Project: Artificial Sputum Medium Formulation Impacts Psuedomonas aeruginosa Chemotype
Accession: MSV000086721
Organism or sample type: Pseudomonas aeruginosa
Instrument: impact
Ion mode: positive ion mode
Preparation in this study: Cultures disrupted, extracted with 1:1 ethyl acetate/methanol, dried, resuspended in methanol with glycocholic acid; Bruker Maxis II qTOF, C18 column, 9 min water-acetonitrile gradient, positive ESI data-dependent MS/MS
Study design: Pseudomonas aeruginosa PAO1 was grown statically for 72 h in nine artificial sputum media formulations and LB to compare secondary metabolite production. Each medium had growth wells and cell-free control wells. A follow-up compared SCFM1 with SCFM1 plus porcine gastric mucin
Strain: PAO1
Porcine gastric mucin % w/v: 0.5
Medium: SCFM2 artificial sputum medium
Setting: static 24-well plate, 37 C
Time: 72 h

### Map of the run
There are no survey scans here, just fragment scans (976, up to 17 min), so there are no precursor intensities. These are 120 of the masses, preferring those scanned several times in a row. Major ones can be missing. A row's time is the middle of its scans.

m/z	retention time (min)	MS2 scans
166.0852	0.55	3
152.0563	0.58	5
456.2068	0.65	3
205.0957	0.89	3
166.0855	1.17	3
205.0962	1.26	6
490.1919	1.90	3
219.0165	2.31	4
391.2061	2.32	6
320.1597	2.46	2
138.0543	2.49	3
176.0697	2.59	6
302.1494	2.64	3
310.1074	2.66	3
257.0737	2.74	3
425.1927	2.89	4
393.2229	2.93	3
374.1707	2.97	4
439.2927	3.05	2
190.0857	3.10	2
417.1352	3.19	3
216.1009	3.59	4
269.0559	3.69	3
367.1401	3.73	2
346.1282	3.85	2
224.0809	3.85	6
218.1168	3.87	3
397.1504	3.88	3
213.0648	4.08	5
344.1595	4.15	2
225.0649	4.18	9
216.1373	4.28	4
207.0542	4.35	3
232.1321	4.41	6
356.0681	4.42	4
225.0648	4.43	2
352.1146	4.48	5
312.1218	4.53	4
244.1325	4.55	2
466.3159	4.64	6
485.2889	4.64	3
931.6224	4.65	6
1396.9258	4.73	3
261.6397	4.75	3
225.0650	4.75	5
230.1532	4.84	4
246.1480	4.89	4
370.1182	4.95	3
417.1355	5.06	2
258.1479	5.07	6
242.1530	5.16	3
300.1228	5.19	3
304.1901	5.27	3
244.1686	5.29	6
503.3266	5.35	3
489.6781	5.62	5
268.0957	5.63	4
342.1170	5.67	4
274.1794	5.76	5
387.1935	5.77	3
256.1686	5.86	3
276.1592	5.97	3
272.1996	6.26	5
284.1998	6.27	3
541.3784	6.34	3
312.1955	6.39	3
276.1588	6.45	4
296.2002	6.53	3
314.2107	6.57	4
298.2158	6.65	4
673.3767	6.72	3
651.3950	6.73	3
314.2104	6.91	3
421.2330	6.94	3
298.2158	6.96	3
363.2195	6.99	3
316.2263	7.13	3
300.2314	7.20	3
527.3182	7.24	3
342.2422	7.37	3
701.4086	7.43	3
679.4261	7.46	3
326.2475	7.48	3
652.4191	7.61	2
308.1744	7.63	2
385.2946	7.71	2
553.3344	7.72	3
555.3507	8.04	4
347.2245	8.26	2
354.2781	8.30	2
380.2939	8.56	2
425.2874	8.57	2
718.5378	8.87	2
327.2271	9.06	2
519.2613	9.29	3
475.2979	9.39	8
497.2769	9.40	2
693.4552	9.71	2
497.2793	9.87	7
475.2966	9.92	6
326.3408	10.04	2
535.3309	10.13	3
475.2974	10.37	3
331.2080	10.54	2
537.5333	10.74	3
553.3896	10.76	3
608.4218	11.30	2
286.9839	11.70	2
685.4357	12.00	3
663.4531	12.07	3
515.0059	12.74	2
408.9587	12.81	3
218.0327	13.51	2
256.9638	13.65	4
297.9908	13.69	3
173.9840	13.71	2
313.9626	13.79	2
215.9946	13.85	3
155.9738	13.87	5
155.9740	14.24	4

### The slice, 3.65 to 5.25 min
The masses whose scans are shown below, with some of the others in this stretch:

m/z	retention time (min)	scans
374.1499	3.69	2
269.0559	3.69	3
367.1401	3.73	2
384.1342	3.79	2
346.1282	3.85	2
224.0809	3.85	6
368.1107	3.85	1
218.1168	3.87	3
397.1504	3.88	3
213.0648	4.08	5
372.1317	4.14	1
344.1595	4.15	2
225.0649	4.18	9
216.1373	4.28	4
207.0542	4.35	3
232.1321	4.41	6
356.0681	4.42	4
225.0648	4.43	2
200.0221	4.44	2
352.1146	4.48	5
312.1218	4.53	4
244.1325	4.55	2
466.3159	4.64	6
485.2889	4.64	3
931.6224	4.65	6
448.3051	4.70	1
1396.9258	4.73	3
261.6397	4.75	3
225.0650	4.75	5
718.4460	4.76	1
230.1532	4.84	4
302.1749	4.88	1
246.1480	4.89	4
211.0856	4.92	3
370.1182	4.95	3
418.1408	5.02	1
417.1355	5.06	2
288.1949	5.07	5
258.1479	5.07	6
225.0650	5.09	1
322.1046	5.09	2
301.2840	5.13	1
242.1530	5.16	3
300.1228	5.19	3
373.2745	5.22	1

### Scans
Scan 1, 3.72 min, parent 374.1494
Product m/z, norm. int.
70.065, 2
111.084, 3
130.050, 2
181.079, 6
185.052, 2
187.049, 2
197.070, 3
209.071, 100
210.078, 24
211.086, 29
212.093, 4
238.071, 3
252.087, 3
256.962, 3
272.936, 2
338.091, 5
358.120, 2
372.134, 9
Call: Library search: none. Formula candidates: C19H21FN3O4+ 0.33.

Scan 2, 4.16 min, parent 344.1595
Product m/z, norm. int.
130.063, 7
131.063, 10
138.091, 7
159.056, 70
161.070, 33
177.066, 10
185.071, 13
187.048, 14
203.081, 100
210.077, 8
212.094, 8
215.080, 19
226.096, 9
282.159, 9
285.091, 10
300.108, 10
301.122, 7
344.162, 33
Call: Probably not a sample metabolite as such: calcium adduct ion, CaC14H28N2O5+.

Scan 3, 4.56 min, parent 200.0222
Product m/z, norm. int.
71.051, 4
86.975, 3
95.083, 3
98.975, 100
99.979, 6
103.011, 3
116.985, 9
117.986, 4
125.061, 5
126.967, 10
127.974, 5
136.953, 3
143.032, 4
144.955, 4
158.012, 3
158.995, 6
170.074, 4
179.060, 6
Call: Likely inorganic or metal-containing ion.

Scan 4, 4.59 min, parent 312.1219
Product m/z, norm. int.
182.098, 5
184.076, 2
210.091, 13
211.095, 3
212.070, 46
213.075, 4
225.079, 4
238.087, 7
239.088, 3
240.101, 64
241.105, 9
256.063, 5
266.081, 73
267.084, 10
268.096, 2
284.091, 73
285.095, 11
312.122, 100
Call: Ion C18H18NO4+, likely [M+H]+ of C18H17NO4; structure open.
Assigned peaks:
- 312.122 = C18H18NO4+ precursor
- 284.091 = C16H14NO4+ (loss of C2H4)
- 266.081 = C16H12NO3+ (loss of C2H6O)
- 240.101 = C15H14NO2+ (loss of C3H4O2)
- 212.070 = C13H10NO2+
- 210.091 = C14H12NO+
Chance of each structure for C18H17NO4 [M+H]+:
- CCOC(=O)c1oc2c(c1C)c(=O)n1c3c(cccc23)CCC1 (in silico) (0.10)
- something else (0.90)

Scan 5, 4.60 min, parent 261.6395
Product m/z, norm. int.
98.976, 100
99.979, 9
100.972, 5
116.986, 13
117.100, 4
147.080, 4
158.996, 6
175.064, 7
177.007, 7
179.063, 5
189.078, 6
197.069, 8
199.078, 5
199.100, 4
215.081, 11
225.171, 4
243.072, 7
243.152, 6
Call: Likely inorganic or metal-containing ion.

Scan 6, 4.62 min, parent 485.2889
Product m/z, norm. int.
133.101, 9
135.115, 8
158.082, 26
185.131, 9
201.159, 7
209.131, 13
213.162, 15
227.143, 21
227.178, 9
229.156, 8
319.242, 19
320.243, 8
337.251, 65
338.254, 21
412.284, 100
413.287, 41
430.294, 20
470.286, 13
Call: Ion formula probably C29H41O6+. This spectrum alone may not be enough to confirm it.

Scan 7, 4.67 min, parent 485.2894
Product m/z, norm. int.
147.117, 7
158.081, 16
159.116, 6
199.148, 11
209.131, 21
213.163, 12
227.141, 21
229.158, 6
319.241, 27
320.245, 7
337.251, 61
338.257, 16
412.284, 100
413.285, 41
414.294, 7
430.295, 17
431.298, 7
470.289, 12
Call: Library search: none. No confident formula. Fragments with one fitting formula: 159.116 C12H15+, 158.081 C7H12NO3+, 147.117 C11H15+.

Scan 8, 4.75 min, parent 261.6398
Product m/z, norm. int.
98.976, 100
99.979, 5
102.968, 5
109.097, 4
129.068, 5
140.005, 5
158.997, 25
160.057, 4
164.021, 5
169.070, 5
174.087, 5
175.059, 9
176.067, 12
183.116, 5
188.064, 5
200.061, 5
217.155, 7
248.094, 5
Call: Likely inorganic or metal-containing ion. A better scan would help confirm this.

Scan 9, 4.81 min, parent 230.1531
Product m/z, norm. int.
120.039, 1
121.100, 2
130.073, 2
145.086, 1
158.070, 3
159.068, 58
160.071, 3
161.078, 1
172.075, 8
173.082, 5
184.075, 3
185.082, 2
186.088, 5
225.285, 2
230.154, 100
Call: Ion C15H20NO+, likely [M+H]+ of C15H19NO; structure open. A better scan would help confirm this.
Assigned peaks:
- 230.154 = C15H20NO+ precursor
- 172.075 = C11H10NO+ (loss of C4H10)
- 159.068 = C10H9NO+•
Chance of each structure for C15H19NO [M+H]+:
- 2-hexyl-1H-quinolin-4-one, CCCCCCc1cc(=O)c2ccccc2[nH]1 (in silico) (0.12)
- something else (0.88)

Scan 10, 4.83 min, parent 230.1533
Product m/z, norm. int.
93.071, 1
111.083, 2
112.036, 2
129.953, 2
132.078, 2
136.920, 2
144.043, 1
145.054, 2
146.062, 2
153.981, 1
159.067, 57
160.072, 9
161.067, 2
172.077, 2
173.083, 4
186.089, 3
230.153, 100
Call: Ion C15H20NO+, likely [M+H]+ of C15H19NO; structure open. A better scan would help confirm this.
Assigned peaks:
- 230.153 = C15H20NO+ precursor
- 159.067 = C10H9NO+•
Chance of each structure for C15H19NO [M+H]+:
- 2-hexyl-1H-quinolin-4-one, CCCCCCc1cc(=O)c2ccccc2[nH]1 (in silico) (0.12)
- something else (0.88)

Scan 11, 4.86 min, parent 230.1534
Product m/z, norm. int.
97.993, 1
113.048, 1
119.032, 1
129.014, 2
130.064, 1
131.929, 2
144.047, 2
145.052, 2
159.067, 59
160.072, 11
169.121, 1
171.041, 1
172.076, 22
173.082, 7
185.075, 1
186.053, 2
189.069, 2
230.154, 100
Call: Ion C15H20NO+, likely [M+H]+ of C15H19NO; structure open. A better scan would help confirm this.
Assigned peaks:
- 230.154 = C15H20NO+ precursor
- 159.067 = C10H9NO+•
Chance of each structure for C15H19NO [M+H]+:
- 2-hexyl-1H-quinolin-4-one, CCCCCCc1cc(=O)c2ccccc2[nH]1 (in silico) (0.09)
- CC(C)CCCc1cc(=O)c2ccccc2[nH]1 (in silico) (0.03)
- something else (0.88)

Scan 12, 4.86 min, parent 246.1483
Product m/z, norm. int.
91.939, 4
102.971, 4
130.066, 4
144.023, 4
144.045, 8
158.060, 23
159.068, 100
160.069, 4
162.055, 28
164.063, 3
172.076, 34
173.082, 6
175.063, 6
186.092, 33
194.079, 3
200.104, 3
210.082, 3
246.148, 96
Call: Ion C15H20NO2+, likely [M+H]+ of C15H19NO2; structure open. Class: Quinolines and derivatives. A better scan would help confirm this.
Assigned peaks:
- 246.148 = C15H20NO2+ precursor
- 172.076 = C11H10NO+ (loss of C4H10O)
- 162.055 = C9H8NO2+ (loss of C6H12)
- 159.068 = C10H9NO+•
- 158.060 = C10H8NO+ (loss of C5H12O)
Chance of each structure for C15H19NO2 [M+H]+:
- 2-hexyl-1-hydroxyquinolin-4-one, CCCCCCc1cc(=O)c2ccccc2n1O (0.38)
- something else (0.62)

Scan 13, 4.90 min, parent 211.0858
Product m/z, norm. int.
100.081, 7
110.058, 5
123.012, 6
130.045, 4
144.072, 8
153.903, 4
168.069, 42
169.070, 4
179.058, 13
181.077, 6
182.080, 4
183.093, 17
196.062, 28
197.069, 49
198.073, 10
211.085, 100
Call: Composition C13H11N2O+; not identified further. A better scan would help confirm this.

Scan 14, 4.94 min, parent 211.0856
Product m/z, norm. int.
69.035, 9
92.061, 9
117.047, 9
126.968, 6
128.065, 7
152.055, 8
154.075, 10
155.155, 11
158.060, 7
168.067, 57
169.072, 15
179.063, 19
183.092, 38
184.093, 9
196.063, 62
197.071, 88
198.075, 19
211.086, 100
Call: Ion C13H11N2O+, likely [M+H]+ of C13H10N2O; structure open. A better scan would help confirm this.
Assigned peaks:
- 211.086 = C13H11N2O+ precursor
- 197.071 = C12H9N2O+ (loss of CH2)
- 196.063 = C12H8N2O+•
- 183.092 = C12H11N2+ (loss of CO)
- 168.067 = C11H8N2+•
- 158.060 = C10H8NO+ (loss of C3H3N)
Chance of each structure:
- Pyocyanin, C[n+]1c2ccccc2nc2c([O-])cccc21 as [M+H]+ (0.35)
- C[n+]1c2ccccc2nc2cc(O)ccc21 as [M]+ (0.11)
- 1-Methoxyphenazine, COc1cccc2nc3ccccc3nc12 as [M+H]+ (0.05)
- something else (0.49)

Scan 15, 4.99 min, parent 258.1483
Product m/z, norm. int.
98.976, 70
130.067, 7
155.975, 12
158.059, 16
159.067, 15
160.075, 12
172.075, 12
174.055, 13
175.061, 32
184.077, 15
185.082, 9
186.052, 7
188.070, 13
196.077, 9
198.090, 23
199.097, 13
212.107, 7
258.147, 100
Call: Ion formula probably C16H20NO2+. A better scan would help confirm this.
Assigned peaks:
- 258.147 = C16H20NO2+ precursor
- 212.107 = C14H14NO+ (loss of C2H6O)
- 198.090 = C13H12NO+ (loss of C3H8O)
- 188.070 = C11H10NO2+ (loss of C5H10)
- 185.082 = C12H11NO+•
- 175.061 = C10H9NO2+•
- 174.055 = C10H8NO2+ (loss of C6H12)
- 172.075 = C11H10NO+ (loss of C5H10O)
- 160.075 = C10H10NO+ (loss of C6H10O)
- 159.067 = C10H9NO+•
- 158.059 = C10H8NO+

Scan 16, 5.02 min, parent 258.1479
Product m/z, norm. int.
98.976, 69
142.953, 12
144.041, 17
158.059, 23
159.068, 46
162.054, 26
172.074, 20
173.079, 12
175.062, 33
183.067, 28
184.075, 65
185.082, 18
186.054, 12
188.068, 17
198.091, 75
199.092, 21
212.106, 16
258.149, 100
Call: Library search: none. No confident formula. Losses from the precursor: C2H6O to 212.106.

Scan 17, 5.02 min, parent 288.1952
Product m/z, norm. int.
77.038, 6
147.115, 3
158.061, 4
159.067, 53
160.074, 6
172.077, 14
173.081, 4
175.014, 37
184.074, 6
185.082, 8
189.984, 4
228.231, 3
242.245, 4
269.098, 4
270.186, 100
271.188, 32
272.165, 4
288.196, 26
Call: Ion formula probably C18H26NO2+. A better scan would help confirm this.

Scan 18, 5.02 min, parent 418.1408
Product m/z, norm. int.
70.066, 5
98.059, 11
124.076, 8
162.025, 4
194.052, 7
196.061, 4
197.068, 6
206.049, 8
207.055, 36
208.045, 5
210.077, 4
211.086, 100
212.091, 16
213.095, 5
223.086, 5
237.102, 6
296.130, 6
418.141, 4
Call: Ion formula probably C20H24N3O5S+.
Assigned peaks:
- 418.141 = C20H24N3O5S+ precursor
- 237.102 = C15H13N2O+
- 223.086 = C14H11N2O+
- 211.086 = C13H11N2O+
- 207.055 = C13H7N2O+
- 124.076 = C7H10NO+
- 98.059 = C5H8NO+

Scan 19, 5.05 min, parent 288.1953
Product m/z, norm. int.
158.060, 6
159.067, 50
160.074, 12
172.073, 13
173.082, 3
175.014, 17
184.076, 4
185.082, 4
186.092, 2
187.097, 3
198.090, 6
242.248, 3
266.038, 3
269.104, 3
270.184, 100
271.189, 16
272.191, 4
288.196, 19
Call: Ion formula probably C18H26NO2+. A better scan would help confirm this.
Assigned peaks:
- 288.196 = C18H26NO2+ precursor
- 270.184 = C18H24NO+ (loss of H2O)
- 159.067 = C10H9NO+•
- 158.060 = C10H8NO+

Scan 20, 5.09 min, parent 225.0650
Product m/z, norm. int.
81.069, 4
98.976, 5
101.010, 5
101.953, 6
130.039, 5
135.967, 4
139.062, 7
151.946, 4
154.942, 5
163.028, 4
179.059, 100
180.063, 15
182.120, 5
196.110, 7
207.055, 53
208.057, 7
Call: [M+H]+ of C13H8N2O2; best candidate, uncertain: phenazine-1-carboxylic acid, O=C(O)c1cccc2nc3ccccc3nc12. A better scan would help confirm this.
Assigned peaks:
- 207.055 = C13H7N2O+ (loss of H2O)
- 179.059 = C12H7N2+ (loss of CH2O2)
Chance of each structure for C13H8N2O2 [M+H]+:
- phenazine-1-carboxylic acid, O=C(O)c1cccc2nc3ccccc3nc12 (0.60)
- something else (0.40)

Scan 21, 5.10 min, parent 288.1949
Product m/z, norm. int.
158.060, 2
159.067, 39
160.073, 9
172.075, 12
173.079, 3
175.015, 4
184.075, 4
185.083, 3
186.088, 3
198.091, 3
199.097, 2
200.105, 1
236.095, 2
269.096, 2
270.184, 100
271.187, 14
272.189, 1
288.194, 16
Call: Ion formula probably C18H26NO2+. A better scan would help confirm this.
Assigned peaks:
- 288.194 = C18H26NO2+ precursor
- 270.184 = C18H24NO+ (loss of H2O)
- 172.075 = C11H10NO+
- 159.067 = C10H9NO+•

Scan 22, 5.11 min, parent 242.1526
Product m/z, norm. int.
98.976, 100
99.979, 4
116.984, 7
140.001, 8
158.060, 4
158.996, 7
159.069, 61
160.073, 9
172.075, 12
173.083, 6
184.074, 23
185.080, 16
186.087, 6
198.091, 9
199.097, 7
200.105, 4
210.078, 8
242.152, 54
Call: Composition C16H20NO+; not identified further. Another ion of the same compound would help confirm this. Much of the strong signal is not assigned to this ion.

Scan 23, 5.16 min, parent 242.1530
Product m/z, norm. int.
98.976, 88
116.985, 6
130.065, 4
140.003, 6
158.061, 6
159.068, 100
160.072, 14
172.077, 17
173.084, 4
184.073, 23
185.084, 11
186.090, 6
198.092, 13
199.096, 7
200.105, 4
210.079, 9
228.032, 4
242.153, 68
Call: Composition C16H20NO+; not identified further.

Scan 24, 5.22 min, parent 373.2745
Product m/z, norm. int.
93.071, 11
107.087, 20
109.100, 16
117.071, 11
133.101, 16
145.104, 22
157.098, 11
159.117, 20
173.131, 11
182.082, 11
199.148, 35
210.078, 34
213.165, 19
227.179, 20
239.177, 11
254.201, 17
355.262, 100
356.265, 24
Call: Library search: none. No confident formula. Fragments with one fitting formula: 159.117 C12H15+, 133.101 C10H13+, 109.100 C8H13+.

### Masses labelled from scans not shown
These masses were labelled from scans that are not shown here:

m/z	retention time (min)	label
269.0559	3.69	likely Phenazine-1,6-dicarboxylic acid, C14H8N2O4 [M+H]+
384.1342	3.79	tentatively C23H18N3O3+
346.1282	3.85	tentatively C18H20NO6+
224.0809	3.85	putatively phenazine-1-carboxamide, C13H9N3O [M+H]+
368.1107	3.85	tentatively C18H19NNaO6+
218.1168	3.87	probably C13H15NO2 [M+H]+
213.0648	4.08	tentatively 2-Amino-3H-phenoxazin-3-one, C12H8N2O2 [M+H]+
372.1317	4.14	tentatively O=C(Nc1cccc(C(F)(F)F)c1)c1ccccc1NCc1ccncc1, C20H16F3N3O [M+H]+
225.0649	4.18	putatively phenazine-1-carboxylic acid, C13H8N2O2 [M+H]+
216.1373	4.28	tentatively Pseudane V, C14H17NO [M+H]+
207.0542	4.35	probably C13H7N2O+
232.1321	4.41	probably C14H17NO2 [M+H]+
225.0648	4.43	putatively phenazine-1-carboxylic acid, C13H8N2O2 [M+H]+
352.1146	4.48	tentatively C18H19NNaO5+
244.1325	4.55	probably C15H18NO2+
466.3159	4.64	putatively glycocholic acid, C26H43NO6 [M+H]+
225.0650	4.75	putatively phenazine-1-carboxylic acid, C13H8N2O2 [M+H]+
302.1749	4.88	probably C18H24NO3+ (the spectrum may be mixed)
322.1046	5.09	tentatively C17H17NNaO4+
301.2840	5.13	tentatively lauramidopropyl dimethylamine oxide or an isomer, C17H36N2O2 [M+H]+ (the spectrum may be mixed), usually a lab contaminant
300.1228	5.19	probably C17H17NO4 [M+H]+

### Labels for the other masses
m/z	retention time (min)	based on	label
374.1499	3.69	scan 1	unknown
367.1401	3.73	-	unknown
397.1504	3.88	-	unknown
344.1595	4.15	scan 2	probably a calcium adduct ion
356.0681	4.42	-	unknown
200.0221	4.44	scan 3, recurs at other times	probably an inorganic or metal-containing ion (perhaps background, or a peak's tail)
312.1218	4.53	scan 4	probably C18H17NO4 [M+H]+
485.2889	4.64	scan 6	tentatively C29H41O6+
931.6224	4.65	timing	probably [2M+H]+ of the molecule that gives 466.3159 (putatively glycocholic acid)
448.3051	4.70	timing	probably [M+H-H2O]+ of the molecule that gives 466.3159 (putatively glycocholic acid)
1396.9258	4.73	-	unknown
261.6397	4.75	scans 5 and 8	probably an inorganic or metal-containing ion
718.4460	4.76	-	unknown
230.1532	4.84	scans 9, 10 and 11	probably C15H19NO [M+H]+
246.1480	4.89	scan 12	probably C15H19NO2 [M+H]+
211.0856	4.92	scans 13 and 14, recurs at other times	probably C13H10N2O [M+H]+ (perhaps background, or a peak's tail)
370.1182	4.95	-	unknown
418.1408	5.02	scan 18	tentatively C20H24N3O5S+
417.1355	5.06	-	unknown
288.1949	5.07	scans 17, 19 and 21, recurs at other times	tentatively C18H26NO2+ (perhaps background, or a peak's tail)
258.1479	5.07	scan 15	tentatively C16H20NO2+
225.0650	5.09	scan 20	tentatively phenazine-1-carboxylic acid, C13H8N2O2 [M+H]+
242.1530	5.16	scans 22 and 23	probably C16H20NO+ (the spectrum may be mixed)
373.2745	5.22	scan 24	unknown

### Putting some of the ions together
- At 4.64 min, 3 masses probably come from one molecule, putatively glycocholic acid (C26H43NO6): 466.3159 [M+H]+, 448.3051 [M+H-H2O]+ and 931.6224 [2M+H]+.